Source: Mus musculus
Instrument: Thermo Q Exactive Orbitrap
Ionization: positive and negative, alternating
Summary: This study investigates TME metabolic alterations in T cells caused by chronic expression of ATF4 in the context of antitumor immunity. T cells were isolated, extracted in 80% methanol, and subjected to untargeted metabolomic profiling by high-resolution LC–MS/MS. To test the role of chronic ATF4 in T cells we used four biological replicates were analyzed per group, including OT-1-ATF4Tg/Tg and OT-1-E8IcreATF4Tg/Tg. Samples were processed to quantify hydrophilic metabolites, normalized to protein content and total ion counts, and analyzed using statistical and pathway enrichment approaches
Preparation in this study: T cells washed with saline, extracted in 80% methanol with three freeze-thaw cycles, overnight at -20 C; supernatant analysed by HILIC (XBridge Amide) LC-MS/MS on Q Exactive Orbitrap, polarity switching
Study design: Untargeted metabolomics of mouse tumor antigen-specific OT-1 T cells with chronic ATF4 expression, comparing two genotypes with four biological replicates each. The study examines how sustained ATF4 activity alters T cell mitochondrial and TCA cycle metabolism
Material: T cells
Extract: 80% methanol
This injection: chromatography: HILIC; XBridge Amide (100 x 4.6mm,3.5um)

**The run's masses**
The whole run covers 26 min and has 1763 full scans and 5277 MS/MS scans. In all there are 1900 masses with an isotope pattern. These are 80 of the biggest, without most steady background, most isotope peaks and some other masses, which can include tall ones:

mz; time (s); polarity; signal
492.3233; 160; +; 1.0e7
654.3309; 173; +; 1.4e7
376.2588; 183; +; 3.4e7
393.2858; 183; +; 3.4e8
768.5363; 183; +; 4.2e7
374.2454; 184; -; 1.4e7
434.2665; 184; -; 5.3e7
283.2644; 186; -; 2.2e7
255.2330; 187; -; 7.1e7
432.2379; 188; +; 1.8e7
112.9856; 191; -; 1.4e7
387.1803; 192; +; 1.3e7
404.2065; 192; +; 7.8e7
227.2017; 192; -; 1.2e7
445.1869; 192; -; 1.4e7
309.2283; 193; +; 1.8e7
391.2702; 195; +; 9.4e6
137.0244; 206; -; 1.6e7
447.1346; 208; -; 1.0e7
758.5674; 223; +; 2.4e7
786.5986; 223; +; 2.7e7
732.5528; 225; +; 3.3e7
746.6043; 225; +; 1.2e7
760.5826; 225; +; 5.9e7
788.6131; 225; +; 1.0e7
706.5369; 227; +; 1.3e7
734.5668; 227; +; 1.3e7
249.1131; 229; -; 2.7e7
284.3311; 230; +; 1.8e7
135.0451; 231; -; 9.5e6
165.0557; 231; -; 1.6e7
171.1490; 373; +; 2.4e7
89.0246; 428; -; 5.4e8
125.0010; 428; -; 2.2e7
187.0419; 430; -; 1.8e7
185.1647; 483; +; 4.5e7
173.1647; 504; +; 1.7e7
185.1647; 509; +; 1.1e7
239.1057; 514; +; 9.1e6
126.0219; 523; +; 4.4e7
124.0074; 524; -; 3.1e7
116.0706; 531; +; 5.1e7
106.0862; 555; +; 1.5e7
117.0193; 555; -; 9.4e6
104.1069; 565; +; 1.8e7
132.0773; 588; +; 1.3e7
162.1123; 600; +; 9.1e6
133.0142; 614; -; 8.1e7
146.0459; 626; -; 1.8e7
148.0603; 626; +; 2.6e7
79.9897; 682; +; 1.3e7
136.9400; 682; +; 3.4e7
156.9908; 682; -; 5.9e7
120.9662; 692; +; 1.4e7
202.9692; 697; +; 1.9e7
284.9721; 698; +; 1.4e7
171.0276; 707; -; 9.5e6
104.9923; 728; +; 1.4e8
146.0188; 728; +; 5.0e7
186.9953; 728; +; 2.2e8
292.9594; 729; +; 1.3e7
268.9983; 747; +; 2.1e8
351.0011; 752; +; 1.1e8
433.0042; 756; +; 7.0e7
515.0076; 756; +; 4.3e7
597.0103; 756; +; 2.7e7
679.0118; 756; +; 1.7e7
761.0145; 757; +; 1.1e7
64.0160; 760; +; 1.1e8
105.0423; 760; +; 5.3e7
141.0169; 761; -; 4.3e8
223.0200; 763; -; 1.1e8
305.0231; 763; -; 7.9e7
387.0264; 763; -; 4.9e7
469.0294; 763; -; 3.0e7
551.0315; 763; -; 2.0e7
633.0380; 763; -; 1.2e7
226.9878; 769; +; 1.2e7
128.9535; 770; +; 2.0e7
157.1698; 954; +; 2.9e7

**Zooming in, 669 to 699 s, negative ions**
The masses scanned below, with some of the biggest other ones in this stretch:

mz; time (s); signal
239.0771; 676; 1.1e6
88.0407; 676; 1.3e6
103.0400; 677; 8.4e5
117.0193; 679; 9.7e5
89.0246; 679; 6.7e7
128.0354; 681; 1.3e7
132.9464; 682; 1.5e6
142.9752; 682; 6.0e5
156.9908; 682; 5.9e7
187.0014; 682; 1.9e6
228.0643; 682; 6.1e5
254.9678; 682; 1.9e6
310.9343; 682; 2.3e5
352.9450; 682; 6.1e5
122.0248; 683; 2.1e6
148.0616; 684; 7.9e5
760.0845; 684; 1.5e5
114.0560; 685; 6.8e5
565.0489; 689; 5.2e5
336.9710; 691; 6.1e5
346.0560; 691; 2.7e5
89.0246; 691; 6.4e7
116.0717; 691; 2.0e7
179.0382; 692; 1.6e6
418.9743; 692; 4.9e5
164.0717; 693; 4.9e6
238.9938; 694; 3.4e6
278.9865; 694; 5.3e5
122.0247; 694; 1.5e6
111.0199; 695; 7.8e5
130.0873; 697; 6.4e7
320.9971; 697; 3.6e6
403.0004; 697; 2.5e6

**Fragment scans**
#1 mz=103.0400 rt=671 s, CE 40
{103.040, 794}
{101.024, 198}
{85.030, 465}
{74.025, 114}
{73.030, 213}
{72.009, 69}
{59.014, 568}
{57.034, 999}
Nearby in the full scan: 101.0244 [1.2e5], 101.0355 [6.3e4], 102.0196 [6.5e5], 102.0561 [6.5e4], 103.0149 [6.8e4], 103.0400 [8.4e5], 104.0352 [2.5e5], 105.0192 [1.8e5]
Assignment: Ion formula C4H7O3-; adduct and structure open.
Fragment ions:
  57.034 C3H5O-
  59.014 C2H3O2-
  73.030 C3H5O2-
  85.030 C4H5O2-
  103.040 C4H7O3- (precursor)

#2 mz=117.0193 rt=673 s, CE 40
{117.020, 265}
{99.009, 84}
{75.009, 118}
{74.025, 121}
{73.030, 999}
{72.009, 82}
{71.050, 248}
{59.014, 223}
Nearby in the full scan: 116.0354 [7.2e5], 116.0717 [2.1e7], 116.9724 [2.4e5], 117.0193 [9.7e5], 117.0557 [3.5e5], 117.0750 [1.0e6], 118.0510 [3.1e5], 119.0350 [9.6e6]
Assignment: Ion formula C4H5O4-; adduct and structure open.
Fragment ions:
  59.014 C2H3O2-
  73.030 C3H5O2-
  75.009 C2H3O3-
  99.009 C4H3O3-
  117.020 C4H5O4- (precursor)

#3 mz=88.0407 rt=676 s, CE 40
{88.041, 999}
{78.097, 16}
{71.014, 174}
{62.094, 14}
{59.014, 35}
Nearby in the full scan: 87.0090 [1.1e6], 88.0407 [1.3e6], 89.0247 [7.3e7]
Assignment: Ion C3H6NO2-, likely [M-H]- of C3H7NO2; structure open.
Fragment ions:
  59.014 C2H3O2-
  71.014 C3H3O2-
  88.041 C3H6NO2- (precursor)

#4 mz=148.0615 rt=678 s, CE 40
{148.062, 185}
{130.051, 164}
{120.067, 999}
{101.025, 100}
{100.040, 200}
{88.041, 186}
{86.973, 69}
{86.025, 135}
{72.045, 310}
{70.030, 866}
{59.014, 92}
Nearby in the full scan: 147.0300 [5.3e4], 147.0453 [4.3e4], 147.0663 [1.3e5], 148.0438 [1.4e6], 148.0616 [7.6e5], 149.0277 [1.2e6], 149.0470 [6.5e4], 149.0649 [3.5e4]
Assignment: Ion formula C5H10NO4-; adduct and structure open.
Fragment ions:
  59.014 C2H3O2-
  70.030 C3H4NO-
  72.045 C3H6NO-
  86.025 C3H4NO2-
  88.041 C3H6NO2-
  100.040 C4H6NO2-
  101.025 C4H5O3-
  120.067 C4H10NO3-
  130.051 C5H8NO3-
  148.062 C5H10NO4- (precursor)

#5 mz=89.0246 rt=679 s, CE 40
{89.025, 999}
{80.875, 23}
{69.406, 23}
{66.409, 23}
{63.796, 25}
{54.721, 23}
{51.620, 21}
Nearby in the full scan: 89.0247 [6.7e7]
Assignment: Ion formula C3H5O3-; adduct and structure open. May be an in-source fragment.

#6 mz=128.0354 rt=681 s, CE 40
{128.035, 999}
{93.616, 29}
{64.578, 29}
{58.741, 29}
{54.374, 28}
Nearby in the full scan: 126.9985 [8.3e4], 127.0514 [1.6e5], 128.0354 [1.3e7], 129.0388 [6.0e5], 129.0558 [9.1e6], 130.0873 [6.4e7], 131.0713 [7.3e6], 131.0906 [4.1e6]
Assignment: Best ion formula, uncertain: C5H6NO3-. May be an in-source fragment.

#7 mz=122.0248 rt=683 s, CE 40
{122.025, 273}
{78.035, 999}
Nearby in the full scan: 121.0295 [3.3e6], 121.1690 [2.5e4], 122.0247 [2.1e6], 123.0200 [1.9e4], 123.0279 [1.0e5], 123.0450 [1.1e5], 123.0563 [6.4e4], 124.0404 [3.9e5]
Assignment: Ion C6H4NO2-, likely [M-H]- of C6H5NO2; structure open.
Fragment ions:
  78.035 C5H4N-
  122.025 C6H4NO2- (precursor)
Structure candidates for C6H5NO2 [M-H]-, most likely first:
  nicotinic acid, O=C(O)c1cccnc1 0.41
  Isonicotinic acid, O=C(O)c1ccncc1 0.09
  other 0.50

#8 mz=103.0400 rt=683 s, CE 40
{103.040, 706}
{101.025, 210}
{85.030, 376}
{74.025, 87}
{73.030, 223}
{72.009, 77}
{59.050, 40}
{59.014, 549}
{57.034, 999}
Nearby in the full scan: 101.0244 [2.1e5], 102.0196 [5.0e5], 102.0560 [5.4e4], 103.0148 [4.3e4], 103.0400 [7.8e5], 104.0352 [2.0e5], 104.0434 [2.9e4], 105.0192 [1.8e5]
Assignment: Ion formula C4H7O3-; adduct and structure open.
Fragment ions:
  57.034 C3H5O-
  59.014 C2H3O2-
  59.050 C3H7O-
  73.030 C3H5O2-
  85.030 C4H5O2-
  103.040 C4H7O3- (precursor)

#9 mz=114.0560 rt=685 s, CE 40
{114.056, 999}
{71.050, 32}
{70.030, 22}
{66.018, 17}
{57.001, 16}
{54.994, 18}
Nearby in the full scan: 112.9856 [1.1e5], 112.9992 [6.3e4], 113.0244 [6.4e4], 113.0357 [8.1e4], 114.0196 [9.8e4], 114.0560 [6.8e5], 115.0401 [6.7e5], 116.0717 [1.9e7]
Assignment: Ion formula C5H8NO2-; adduct and structure open.
Fragment ions:
  70.030 C3H4NO-
  71.050 C4H7O-
  114.056 C5H8NO2- (precursor)

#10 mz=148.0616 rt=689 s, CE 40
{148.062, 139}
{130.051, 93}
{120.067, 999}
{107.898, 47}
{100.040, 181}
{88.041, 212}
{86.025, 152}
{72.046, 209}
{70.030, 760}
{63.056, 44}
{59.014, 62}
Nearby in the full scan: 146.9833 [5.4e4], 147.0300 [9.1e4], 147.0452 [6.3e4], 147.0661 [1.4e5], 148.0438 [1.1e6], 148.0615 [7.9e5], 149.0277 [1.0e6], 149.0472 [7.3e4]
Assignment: Ion formula C5H10NO4-; adduct and structure open.
Fragment ions:
  59.014 C2H3O2-
  70.030 C3H4NO-
  72.046 C3H6NO-
  86.025 C3H4NO2-
  88.041 C3H6NO2-
  100.040 C4H6NO2-
  120.067 C4H10NO3-
  130.051 C5H8NO3-
  148.062 C5H10NO4- (precursor)

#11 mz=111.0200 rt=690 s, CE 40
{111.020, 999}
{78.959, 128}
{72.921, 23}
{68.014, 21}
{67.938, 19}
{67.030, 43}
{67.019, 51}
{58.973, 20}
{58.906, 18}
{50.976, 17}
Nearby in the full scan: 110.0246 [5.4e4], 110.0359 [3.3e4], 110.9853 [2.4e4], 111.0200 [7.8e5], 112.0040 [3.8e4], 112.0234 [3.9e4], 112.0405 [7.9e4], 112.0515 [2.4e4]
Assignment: Ion formula C4H3N2O2-; adduct and structure open.

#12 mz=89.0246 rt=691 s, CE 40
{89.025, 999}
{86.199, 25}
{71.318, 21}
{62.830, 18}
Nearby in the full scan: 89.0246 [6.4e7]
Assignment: Ion formula C3H5O3-; adduct and structure open. May be an in-source fragment.

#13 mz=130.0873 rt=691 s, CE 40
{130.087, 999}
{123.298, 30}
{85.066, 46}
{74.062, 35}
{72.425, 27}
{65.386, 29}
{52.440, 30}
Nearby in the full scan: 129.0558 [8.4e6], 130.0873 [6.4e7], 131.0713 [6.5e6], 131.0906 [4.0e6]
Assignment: Ion formula C6H12NO2-; adduct and structure open. This scan alone may not settle the call.

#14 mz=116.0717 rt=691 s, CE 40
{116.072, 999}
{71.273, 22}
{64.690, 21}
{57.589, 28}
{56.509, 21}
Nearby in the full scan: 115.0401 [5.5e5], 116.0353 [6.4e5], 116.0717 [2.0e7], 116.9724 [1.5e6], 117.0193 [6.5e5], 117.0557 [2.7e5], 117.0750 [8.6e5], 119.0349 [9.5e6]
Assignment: Ion formula C5H10NO2-; adduct and structure open. This scan alone may not settle the call.

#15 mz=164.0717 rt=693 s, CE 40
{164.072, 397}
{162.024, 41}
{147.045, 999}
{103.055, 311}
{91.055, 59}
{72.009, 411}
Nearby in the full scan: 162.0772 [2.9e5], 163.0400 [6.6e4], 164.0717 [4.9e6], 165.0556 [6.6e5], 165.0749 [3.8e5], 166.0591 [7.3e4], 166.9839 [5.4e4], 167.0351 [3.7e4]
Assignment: [M-H]- of C9H11NO2, probably Phenylalanine, NC(Cc1ccccc1)C(=O)O. Class: Carboxylic acids and derivatives.
Fragment ions:
  72.009 C2H2NO2-
  91.055 C7H7- from *Cc1ccccc1
  103.055 C8H7-
  147.045 C9H7O2-
  164.072 C9H10NO2- (precursor)
Structure candidates for C9H11NO2 [M-H]-, most likely first:
  Phenylalanine, NC(Cc1ccccc1)C(=O)O 0.74
  other 0.26

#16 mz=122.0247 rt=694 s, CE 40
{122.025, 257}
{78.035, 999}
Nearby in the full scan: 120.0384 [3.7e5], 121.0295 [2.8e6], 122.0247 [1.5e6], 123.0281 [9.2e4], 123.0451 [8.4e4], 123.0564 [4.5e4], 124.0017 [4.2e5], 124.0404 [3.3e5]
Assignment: Ion C6H4NO2-, likely [M-H]- of C6H5NO2; structure open.
Fragment ions:
  78.035 C5H4N-
  122.025 C6H4NO2- (precursor)
Structure candidates for C6H5NO2 [M-H]-, most likely first:
  nicotinic acid, O=C(O)c1cccnc1 0.41
  Isonicotinic acid, O=C(O)c1ccncc1 0.08
  other 0.51

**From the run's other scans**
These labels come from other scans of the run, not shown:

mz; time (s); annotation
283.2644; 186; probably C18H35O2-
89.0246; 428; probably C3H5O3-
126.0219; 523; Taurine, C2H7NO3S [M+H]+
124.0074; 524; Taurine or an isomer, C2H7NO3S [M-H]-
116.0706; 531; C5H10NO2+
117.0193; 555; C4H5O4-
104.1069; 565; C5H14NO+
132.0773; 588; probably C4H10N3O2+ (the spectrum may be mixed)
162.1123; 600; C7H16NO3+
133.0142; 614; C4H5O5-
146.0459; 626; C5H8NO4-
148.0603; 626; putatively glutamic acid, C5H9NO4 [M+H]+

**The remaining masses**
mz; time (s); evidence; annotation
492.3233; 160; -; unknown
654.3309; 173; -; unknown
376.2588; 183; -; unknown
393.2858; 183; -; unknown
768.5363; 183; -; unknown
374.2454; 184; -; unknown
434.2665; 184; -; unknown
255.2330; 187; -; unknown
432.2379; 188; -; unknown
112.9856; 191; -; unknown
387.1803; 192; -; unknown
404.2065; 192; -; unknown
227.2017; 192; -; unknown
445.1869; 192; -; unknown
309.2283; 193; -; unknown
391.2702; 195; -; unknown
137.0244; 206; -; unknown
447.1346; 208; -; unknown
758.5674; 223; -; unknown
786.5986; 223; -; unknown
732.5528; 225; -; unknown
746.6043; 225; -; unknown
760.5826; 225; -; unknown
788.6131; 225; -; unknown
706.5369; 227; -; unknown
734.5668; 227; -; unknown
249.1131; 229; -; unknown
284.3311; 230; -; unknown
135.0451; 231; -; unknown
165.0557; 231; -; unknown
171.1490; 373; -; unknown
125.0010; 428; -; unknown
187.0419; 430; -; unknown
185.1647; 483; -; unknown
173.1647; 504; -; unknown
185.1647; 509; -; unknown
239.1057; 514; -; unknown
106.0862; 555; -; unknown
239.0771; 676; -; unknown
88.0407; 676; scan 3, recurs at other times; probably C3H7NO2 [M-H]- (perhaps background, or a peak's tail)
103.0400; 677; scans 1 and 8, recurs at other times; C4H7O3- (perhaps background, or a peak's tail)
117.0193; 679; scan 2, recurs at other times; C4H5O4- (perhaps background, or a peak's tail)
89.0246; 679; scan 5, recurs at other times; probably C3H5O3- (perhaps background, or a peak's tail)
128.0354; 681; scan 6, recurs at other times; tentatively C5H6NO3- (perhaps background, or a peak's tail)
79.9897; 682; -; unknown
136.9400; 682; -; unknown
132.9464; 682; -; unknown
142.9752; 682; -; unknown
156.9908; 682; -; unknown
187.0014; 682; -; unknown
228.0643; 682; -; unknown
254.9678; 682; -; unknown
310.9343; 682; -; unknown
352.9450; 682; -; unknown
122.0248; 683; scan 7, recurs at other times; probably C6H5NO2 [M-H]- (perhaps background, or a peak's tail)
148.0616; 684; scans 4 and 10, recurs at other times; C5H10NO4- (perhaps background, or a peak's tail)
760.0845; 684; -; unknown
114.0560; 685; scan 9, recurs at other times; C5H8NO2- (perhaps background, or a peak's tail)
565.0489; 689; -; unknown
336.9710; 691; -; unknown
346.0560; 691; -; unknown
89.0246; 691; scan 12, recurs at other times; probably C3H5O3- (perhaps background, or a peak's tail)
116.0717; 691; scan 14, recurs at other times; probably C5H10NO2- (perhaps background, or a peak's tail)
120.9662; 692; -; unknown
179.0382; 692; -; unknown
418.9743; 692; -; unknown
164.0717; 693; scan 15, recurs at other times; likely Phenylalanine, C9H11NO2 [M-H]- (perhaps background, or a peak's tail)
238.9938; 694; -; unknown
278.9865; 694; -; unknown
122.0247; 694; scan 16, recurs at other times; probably C6H5NO2 [M-H]- (perhaps background, or a peak's tail)
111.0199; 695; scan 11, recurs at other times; probably C4H3N2O2- (perhaps background, or a peak's tail)
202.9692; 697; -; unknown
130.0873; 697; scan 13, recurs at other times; probably C6H12NO2- (perhaps background, or a peak's tail)
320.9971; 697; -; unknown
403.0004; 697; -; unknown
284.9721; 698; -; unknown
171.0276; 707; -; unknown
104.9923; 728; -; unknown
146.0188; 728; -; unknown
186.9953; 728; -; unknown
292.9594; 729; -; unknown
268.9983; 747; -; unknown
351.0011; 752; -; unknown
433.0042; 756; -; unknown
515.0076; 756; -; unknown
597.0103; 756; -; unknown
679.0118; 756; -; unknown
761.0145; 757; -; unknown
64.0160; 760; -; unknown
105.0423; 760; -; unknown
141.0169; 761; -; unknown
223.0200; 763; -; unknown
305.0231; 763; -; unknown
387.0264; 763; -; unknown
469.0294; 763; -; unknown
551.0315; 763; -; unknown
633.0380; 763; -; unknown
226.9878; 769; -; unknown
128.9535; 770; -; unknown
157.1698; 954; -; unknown